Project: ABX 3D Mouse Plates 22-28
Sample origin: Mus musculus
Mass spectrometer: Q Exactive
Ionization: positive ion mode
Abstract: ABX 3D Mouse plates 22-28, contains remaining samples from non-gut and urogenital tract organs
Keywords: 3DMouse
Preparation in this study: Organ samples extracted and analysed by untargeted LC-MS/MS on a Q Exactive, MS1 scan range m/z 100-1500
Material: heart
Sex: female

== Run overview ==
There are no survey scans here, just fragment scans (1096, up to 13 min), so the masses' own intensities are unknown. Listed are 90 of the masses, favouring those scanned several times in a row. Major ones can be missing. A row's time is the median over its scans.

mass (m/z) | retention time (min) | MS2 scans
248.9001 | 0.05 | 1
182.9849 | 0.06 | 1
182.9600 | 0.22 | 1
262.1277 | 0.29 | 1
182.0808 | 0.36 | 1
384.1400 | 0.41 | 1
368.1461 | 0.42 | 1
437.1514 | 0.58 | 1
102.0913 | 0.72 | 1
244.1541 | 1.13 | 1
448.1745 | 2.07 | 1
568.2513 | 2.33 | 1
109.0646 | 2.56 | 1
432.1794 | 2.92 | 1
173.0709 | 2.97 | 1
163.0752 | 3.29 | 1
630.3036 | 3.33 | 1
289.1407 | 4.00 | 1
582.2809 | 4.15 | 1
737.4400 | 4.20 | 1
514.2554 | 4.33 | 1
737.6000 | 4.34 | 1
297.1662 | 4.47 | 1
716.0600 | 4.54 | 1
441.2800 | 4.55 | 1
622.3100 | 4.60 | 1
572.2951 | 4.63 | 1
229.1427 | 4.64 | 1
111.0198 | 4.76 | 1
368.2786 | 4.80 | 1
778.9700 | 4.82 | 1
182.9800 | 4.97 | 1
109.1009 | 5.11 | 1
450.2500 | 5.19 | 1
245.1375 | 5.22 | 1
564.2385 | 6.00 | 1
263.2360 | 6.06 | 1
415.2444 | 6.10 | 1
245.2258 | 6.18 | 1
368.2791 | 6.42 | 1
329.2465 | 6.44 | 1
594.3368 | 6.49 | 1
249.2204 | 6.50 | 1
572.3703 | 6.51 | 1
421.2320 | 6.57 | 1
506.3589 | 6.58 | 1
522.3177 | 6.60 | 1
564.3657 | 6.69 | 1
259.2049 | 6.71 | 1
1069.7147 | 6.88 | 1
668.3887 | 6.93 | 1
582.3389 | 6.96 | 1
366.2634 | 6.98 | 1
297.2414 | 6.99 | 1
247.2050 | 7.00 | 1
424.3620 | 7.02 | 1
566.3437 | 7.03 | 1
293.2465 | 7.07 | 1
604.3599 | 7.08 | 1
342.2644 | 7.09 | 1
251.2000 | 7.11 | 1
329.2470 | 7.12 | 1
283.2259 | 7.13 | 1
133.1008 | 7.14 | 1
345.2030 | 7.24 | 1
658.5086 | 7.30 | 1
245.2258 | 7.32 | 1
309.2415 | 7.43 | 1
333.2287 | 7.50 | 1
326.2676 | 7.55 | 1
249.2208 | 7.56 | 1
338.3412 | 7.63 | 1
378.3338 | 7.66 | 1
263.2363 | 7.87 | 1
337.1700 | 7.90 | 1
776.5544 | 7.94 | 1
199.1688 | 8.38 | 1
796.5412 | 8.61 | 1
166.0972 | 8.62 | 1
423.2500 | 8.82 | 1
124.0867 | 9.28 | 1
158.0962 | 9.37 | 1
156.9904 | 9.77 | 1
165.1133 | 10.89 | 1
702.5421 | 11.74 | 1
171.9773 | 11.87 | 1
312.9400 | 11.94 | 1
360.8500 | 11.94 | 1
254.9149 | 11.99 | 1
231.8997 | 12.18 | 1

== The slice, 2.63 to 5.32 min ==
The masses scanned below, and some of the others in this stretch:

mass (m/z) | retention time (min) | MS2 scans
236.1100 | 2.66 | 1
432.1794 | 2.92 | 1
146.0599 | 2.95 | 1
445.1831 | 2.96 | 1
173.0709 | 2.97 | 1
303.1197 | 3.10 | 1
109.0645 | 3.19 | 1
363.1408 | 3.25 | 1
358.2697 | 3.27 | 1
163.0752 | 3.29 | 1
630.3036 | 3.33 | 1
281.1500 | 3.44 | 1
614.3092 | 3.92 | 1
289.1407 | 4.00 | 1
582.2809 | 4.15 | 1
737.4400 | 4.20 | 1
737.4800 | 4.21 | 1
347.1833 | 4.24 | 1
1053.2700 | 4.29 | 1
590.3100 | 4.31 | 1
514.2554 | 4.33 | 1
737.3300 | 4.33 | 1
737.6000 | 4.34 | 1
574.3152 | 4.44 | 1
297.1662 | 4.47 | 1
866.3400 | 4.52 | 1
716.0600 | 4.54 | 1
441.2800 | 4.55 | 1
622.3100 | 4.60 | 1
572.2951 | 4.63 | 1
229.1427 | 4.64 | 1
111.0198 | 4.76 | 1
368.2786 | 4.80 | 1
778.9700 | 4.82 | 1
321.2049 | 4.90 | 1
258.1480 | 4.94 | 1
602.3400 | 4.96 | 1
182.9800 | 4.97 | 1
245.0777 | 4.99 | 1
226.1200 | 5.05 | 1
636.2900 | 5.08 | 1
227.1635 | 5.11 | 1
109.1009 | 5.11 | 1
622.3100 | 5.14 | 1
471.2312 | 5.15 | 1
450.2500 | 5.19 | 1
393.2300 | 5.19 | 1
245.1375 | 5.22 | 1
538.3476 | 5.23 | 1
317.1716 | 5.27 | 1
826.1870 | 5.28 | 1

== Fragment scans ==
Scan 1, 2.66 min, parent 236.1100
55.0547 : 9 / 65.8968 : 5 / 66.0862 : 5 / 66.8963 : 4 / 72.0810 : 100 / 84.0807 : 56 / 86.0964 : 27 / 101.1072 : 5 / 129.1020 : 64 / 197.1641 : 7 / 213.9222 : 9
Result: Fragments with one fitting formula: 129.1020 C6H13N2O+, 86.0964 C5H12N+, 84.0807 C5H10N+, 72.0810 C4H10N+, 55.0547 C4H7+. Often a marker: 86.0964 (leucine or isoleucine immonium), 84.0807 (lysine or pipecolate immonium); isomers are possible.

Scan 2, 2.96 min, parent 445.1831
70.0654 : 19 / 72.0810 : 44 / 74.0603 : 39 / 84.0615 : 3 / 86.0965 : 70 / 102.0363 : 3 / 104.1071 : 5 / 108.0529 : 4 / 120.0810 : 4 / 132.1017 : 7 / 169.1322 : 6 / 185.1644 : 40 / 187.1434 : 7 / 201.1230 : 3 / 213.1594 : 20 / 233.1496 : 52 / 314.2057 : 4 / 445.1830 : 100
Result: Fragments with one fitting formula: 132.1017 C6H14NO2+, 120.0810 C8H10N+, 104.1071 C5H14NO+, 86.0965 C5H12N+, 74.0603 C3H8NO+, 72.0810 C4H10N+, 70.0654 C4H8N+. Often a marker: 86.0965 (leucine or isoleucine immonium), 70.0654 (proline immonium); isomers are possible.

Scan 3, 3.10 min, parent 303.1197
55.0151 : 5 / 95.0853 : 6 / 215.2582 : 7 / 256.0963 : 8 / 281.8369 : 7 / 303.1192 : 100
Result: Tentative composition C15H20NaO5+. A better scan would help confirm this.

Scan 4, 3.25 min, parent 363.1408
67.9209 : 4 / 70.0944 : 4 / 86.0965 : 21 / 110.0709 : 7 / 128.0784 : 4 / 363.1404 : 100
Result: Fragments with one fitting formula: 110.0709 C5H8N3+, 86.0965 C5H12N+. Often a marker: 110.0709 (histidine immonium), 86.0965 (leucine or isoleucine immonium); isomers are possible.

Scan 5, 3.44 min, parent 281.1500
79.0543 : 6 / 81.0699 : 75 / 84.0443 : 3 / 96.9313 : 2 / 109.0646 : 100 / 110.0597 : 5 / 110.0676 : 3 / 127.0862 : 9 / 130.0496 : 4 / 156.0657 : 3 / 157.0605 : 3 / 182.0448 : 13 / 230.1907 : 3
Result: Fragments with one fitting formula: 110.0597 C6H8NO+, 109.0646 C7H9O+, 81.0699 C6H9+, 79.0543 C6H7+. Formula candidates: C14H21N2O4+ 0.32; C12H26O5P+ 0.18.

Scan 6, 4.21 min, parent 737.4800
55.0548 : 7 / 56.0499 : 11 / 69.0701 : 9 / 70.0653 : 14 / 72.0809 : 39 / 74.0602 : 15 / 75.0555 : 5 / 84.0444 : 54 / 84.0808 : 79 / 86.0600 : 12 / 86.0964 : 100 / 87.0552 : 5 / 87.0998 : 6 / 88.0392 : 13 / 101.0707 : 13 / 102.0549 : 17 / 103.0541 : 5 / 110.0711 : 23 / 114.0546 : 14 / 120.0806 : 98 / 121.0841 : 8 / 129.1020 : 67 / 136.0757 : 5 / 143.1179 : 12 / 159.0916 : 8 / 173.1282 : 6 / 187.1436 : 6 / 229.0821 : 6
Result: Fragments with one fitting formula: 173.1282 C8H17N2O2+, 159.0916 C10H11N2+, 143.1179 C7H15N2O+, 129.1020 C6H13N2O+, 120.0806 C8H10N+, 114.0546 C5H8NO2+, 110.0711 C5H8N3+, 103.0541 C8H7+, 102.0549 C4H8NO2+, 101.0707 C4H9N2O+, 88.0392 C3H6NO2+, 87.0552 C3H7N2O+, 86.0964 C5H12N+, 86.0600 C4H8NO+, 84.0808 C5H10N+, 84.0444 C4H6NO+, 74.0602 C3H8NO+, 72.0809 C4H10N+, 70.0653 C4H8N+, 69.0701 C5H9+, 56.0499 C3H6N+, 55.0548 C4H7+. Often a marker: 120.0806 (phenylalanine immonium), 110.0711 (histidine immonium), 86.0964 (leucine or isoleucine immonium); isomers are possible.

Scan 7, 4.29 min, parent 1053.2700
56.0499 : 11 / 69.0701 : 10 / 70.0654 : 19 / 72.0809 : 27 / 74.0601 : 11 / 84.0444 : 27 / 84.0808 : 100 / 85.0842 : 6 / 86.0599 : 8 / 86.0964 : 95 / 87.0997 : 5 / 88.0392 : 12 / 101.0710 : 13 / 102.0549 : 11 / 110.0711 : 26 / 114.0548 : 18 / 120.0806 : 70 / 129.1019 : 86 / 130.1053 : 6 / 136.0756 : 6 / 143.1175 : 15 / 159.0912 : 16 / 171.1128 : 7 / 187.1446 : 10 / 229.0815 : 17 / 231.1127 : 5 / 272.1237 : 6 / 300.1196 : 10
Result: Fragments with one fitting formula: 171.1128 C8H15N2O2+, 159.0912 C10H11N2+, 136.0756 C8H10NO+, 129.1019 C6H13N2O+, 120.0806 C8H10N+, 114.0548 C5H8NO2+, 110.0711 C5H8N3+, 102.0549 C4H8NO2+, 101.0710 C4H9N2O+, 88.0392 C3H6NO2+, 86.0964 C5H12N+, 86.0599 C4H8NO+, 84.0808 C5H10N+, 84.0444 C4H6NO+, 74.0601 C3H8NO+, 72.0809 C4H10N+, 70.0654 C4H8N+, 69.0701 C5H9+, 56.0499 C3H6N+. Often a marker: 159.0912 (tryptophan immonium), 120.0806 (phenylalanine immonium), 110.0711 (histidine immonium); isomers are possible.

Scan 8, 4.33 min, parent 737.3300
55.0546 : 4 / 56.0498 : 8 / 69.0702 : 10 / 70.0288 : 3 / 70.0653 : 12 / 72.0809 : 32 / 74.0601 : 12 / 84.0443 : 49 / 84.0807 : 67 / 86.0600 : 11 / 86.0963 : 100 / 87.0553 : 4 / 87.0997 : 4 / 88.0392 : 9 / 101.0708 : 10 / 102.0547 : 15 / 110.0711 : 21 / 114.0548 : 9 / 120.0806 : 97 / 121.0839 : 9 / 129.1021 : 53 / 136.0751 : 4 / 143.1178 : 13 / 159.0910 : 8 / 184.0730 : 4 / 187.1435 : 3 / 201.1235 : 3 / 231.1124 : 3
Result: Fragments with one fitting formula: 159.0910 C10H11N2+, 143.1178 C7H15N2O+, 129.1021 C6H13N2O+, 120.0806 C8H10N+, 114.0548 C5H8NO2+, 110.0711 C5H8N3+, 102.0547 C4H8NO2+, 101.0708 C4H9N2O+, 88.0392 C3H6NO2+, 86.0963 C5H12N+, 86.0600 C4H8NO+, 84.0807 C5H10N+, 84.0443 C4H6NO+, 74.0601 C3H8NO+, 72.0809 C4H10N+, 70.0653 C4H8N+, 69.0702 C5H9+, 56.0498 C3H6N+. Often a marker: 120.0806 (phenylalanine immonium), 110.0711 (histidine immonium), 84.0807 (lysine or pipecolate immonium); isomers are possible.

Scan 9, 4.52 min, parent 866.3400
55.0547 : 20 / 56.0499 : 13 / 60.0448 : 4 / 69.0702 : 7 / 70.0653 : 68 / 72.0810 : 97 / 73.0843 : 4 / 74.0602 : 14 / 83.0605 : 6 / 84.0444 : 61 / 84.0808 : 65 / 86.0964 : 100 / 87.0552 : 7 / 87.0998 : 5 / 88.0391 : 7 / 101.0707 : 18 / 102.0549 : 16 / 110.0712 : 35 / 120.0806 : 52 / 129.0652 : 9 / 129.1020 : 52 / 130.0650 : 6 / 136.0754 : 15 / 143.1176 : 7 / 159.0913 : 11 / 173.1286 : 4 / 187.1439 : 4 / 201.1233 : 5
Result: Fragments with one fitting formula: 159.0913 C10H11N2+, 143.1176 C7H15N2O+, 136.0754 C8H10NO+, 130.0650 C9H8N+, 129.1020 C6H13N2O+, 129.0652 C5H9N2O2+, 120.0806 C8H10N+, 110.0712 C5H8N3+, 102.0549 C4H8NO2+, 101.0707 C4H9N2O+, 88.0391 C3H6NO2+, 87.0552 C3H7N2O+, 86.0964 C5H12N+, 84.0808 C5H10N+, 84.0444 C4H6NO+, 83.0605 C4H7N2+, 74.0602 C3H8NO+, 72.0810 C4H10N+, 70.0653 C4H8N+, 69.0702 C5H9+, 56.0499 C3H6N+, 55.0547 C4H7+. Often a marker: 120.0806 (phenylalanine immonium), 110.0712 (histidine immonium), 86.0964 (leucine or isoleucine immonium); isomers are possible.

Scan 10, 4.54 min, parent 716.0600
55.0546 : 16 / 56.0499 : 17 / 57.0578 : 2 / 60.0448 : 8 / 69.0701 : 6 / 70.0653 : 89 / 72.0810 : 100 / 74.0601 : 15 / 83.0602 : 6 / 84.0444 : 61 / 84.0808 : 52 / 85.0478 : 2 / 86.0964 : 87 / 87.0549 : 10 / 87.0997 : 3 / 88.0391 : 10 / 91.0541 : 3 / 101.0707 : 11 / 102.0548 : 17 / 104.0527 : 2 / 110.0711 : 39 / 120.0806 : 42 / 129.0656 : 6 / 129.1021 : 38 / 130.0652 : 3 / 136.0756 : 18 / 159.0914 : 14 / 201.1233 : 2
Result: Fragments with one fitting formula: 159.0914 C10H11N2+, 136.0756 C8H10NO+, 129.1021 C6H13N2O+, 129.0656 C5H9N2O2+, 120.0806 C8H10N+, 110.0711 C5H8N3+, 102.0548 C4H8NO2+, 101.0707 C4H9N2O+, 88.0391 C3H6NO2+, 87.0549 C3H7N2O+, 86.0964 C5H12N+, 84.0808 C5H10N+, 84.0444 C4H6NO+, 83.0602 C4H7N2+, 74.0601 C3H8NO+, 72.0810 C4H10N+, 70.0653 C4H8N+, 69.0701 C5H9+, 60.0448 C2H6NO+, 56.0499 C3H6N+, 55.0546 C4H7+. Often a marker: 136.0756 (tyrosine immonium), 120.0806 (phenylalanine immonium), 110.0711 (histidine immonium); isomers are possible.

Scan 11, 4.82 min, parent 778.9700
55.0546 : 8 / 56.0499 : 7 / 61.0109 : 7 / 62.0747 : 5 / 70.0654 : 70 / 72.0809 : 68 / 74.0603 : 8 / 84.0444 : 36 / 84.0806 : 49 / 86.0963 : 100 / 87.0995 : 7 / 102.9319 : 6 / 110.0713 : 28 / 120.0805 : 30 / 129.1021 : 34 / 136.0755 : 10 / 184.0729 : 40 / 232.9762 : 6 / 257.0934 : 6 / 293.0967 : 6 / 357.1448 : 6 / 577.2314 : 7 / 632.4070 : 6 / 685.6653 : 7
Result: Fragments with one fitting formula: 136.0755 C8H10NO+, 129.1021 C6H13N2O+, 120.0805 C8H10N+, 110.0713 C5H8N3+, 86.0963 C5H12N+, 84.0806 C5H10N+, 84.0444 C4H6NO+, 74.0603 C3H8NO+, 72.0809 C4H10N+, 70.0654 C4H8N+, 56.0499 C3H6N+, 55.0546 C4H7+. Often a marker: 120.0805 (phenylalanine immonium), 110.0713 (histidine immonium), 84.0806 (lysine or pipecolate immonium); isomers are possible.

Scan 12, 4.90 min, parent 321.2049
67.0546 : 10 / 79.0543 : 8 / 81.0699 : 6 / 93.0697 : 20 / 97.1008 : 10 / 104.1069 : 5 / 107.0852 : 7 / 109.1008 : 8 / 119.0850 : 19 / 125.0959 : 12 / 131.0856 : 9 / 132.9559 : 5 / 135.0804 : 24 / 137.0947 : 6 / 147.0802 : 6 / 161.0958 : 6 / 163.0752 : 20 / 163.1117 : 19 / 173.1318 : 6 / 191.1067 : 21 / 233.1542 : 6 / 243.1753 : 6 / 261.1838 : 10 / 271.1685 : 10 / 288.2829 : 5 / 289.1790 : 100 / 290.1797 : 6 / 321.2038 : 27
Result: C19H29O4+; most likely C19H28O4 as [M+H]+. No structure assigned.
Fragment ions:
- 67.0546 = C5H7+
- 79.0543 = C6H7+
- 81.0699 = C6H9+
- 93.0697 = C7H9+
- 97.1008 = C7H13+
- 107.0852 = C8H11+
- 109.1008 = C8H13+
- 119.0850 = C9H11+
- 125.0959 = C8H13O+
- 131.0856 = C10H11+
- 135.0804 = C9H11O+
- 147.0802 = C10H11O+
- 161.0958 = C11H13O+
- 163.0752 = C10H11O2+
- 163.1117 = C11H15O+
- 173.1318 = C13H17+
- 191.1067 = C12H15O2+
- 233.1542 = C15H21O2+
- 261.1838 = C17H25O2+
- 271.1685 = C18H23O2+
- 289.1790 = C18H25O3+
- 321.2038 = C19H29O4+ precursor
Possible structures for C19H28O4 [M+H]+ (probability):
- CCC1=C(C=CC(=O)CCCCCCCC(=O)OC)CCC1=O: 0.39
- CCC(=O)C=CC1=C(CCCCCCCC(=O)OC)C(=O)CC1: 0.04
- CCC=CC=C1C(=O)C=CC1(O)CCCCCCCC(=O)OC: 0.04
- none of these: 0.53

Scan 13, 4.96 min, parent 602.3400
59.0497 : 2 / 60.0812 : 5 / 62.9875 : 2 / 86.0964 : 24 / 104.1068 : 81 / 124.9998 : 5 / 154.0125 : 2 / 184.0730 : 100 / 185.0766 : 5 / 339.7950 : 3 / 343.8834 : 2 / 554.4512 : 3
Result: Probably PC 22:4;O, C30H52NO9P, as [M+H]+.
Fragment ions:
- 60.0812 = C3H10N+
- 86.0964 = C5H12N+
- 104.1068 = C5H14NO+
- 124.9998 = C2H6O4P+
- 184.0730 = C5H15NO4P+

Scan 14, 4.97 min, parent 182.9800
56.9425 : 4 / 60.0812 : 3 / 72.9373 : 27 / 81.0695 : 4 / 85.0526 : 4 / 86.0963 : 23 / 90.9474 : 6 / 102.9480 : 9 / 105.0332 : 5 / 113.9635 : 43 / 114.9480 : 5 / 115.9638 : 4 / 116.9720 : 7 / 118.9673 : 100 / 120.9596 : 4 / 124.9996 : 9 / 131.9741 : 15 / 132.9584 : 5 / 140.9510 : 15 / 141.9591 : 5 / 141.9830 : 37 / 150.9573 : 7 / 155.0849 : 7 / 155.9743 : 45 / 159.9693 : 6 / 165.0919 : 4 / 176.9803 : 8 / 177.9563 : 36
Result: Likely inorganic or metal-containing ion.

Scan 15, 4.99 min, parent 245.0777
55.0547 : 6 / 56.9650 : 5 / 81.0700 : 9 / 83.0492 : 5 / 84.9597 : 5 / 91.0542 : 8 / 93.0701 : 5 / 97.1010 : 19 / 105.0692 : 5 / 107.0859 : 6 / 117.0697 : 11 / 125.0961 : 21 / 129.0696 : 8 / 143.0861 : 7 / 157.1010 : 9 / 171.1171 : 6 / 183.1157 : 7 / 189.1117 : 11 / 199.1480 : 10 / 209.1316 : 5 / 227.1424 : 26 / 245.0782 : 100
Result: Tentative composition C12H14NaO4+. A better scan would help confirm this.
Fragment ions:
- 55.0547 = C4H7+
- 81.0700 = C6H9+
- 83.0492 = C5H7O+
- 91.0542 = C7H7+
- 93.0701 = C7H9+
- 105.0692 = C8H9+
- 107.0859 = C8H11+
- 117.0697 = C9H9+
- 125.0961 = C8H13O+
- 129.0696 = C10H9+
- 143.0861 = C11H11+
- 245.0782 = C12H14NaO4+ precursor

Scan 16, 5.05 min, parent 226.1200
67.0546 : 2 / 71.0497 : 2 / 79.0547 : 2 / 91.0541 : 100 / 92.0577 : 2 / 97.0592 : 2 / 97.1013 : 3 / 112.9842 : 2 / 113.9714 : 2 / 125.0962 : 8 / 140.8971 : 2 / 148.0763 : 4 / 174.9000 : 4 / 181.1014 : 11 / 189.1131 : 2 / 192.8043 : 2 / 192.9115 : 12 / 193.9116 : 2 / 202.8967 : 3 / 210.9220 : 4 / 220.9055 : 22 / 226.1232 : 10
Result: Fragments with one fitting formula: 125.0962 C8H13O+, 91.0541 C7H7+. Often a marker: 91.0541 (benzyl or tropylium); isomers are possible. Formula candidates: C8H21NO4P+ 0.23.

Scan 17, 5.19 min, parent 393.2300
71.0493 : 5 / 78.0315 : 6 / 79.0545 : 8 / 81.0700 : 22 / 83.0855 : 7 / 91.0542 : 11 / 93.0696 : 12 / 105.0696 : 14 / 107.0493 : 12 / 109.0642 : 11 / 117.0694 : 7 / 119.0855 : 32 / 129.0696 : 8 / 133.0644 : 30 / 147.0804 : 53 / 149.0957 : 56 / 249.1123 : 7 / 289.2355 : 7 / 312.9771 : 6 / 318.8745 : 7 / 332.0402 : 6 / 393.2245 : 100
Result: Fragments with one fitting formula: 149.0957 C10H13O+, 129.0696 C10H9+, 119.0855 C9H11+, 117.0694 C9H9+, 107.0493 C7H7O+, 105.0696 C8H9+, 93.0696 C7H9+, 91.0542 C7H7+, 83.0855 C6H11+, 81.0700 C6H9+, 79.0545 C6H7+, 71.0493 C4H7O+. Often a marker: 91.0542 (benzyl or tropylium); isomers are possible. Formula candidates: C19H37O6S+ 0.47.

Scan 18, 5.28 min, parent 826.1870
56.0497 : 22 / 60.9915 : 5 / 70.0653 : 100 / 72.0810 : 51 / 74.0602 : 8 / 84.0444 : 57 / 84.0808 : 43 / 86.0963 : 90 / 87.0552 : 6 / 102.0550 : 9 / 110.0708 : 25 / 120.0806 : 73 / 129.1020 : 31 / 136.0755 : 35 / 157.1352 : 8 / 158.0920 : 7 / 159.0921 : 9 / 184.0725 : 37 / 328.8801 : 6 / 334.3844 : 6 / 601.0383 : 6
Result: Fragments with one fitting formula: 158.0920 C6H12N3O2+, 136.0755 C8H10NO+, 129.1020 C6H13N2O+, 120.0806 C8H10N+, 110.0708 C5H8N3+, 102.0550 C4H8NO2+, 87.0552 C3H7N2O+, 86.0963 C5H12N+, 84.0808 C5H10N+, 84.0444 C4H6NO+, 74.0602 C3H8NO+, 72.0810 C4H10N+, 70.0653 C4H8N+, 56.0497 C3H6N+. Often a marker: 136.0755 (tyrosine immonium), 120.0806 (phenylalanine immonium), 110.0708 (histidine immonium); isomers are possible.

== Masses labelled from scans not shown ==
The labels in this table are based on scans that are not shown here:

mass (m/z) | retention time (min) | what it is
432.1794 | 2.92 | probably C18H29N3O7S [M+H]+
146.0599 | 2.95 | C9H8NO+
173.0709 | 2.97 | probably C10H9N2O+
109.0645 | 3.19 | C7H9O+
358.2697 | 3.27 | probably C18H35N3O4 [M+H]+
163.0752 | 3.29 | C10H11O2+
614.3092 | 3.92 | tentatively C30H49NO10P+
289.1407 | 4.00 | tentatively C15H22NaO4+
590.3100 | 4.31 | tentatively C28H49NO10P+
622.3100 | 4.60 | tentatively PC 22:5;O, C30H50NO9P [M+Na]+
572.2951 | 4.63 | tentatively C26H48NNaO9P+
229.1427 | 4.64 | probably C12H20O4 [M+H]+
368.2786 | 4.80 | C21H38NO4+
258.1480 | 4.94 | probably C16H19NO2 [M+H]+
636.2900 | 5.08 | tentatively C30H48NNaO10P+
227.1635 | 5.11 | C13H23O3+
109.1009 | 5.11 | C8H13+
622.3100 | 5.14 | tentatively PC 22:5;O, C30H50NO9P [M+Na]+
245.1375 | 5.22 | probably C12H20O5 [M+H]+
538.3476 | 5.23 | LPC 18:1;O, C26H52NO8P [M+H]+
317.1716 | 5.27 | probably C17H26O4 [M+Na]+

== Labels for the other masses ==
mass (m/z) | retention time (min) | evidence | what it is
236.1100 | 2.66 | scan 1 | unknown
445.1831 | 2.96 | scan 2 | unknown
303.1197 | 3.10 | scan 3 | tentatively C15H20NaO5+
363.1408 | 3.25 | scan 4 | unknown
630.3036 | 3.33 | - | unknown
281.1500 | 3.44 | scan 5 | unknown
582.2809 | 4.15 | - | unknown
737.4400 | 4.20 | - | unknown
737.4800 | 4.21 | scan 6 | unknown
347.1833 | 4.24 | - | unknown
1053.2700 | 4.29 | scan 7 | unknown
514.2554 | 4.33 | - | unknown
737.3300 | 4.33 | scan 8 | unknown
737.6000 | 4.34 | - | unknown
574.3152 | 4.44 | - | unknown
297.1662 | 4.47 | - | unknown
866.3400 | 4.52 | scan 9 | unknown
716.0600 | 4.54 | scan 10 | unknown
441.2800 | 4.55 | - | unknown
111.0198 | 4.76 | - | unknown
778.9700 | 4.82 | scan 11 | unknown
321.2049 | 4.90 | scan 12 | probably C19H28O4 [M+H]+
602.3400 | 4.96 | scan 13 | likely PC 22:4;O, C30H52NO9P [M+H]+
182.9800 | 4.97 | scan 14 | probably an inorganic or metal-containing ion
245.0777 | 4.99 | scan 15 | tentatively C12H14NaO4+
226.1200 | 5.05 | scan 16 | unknown
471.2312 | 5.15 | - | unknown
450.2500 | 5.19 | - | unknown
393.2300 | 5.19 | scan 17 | unknown
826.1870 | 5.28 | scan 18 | unknown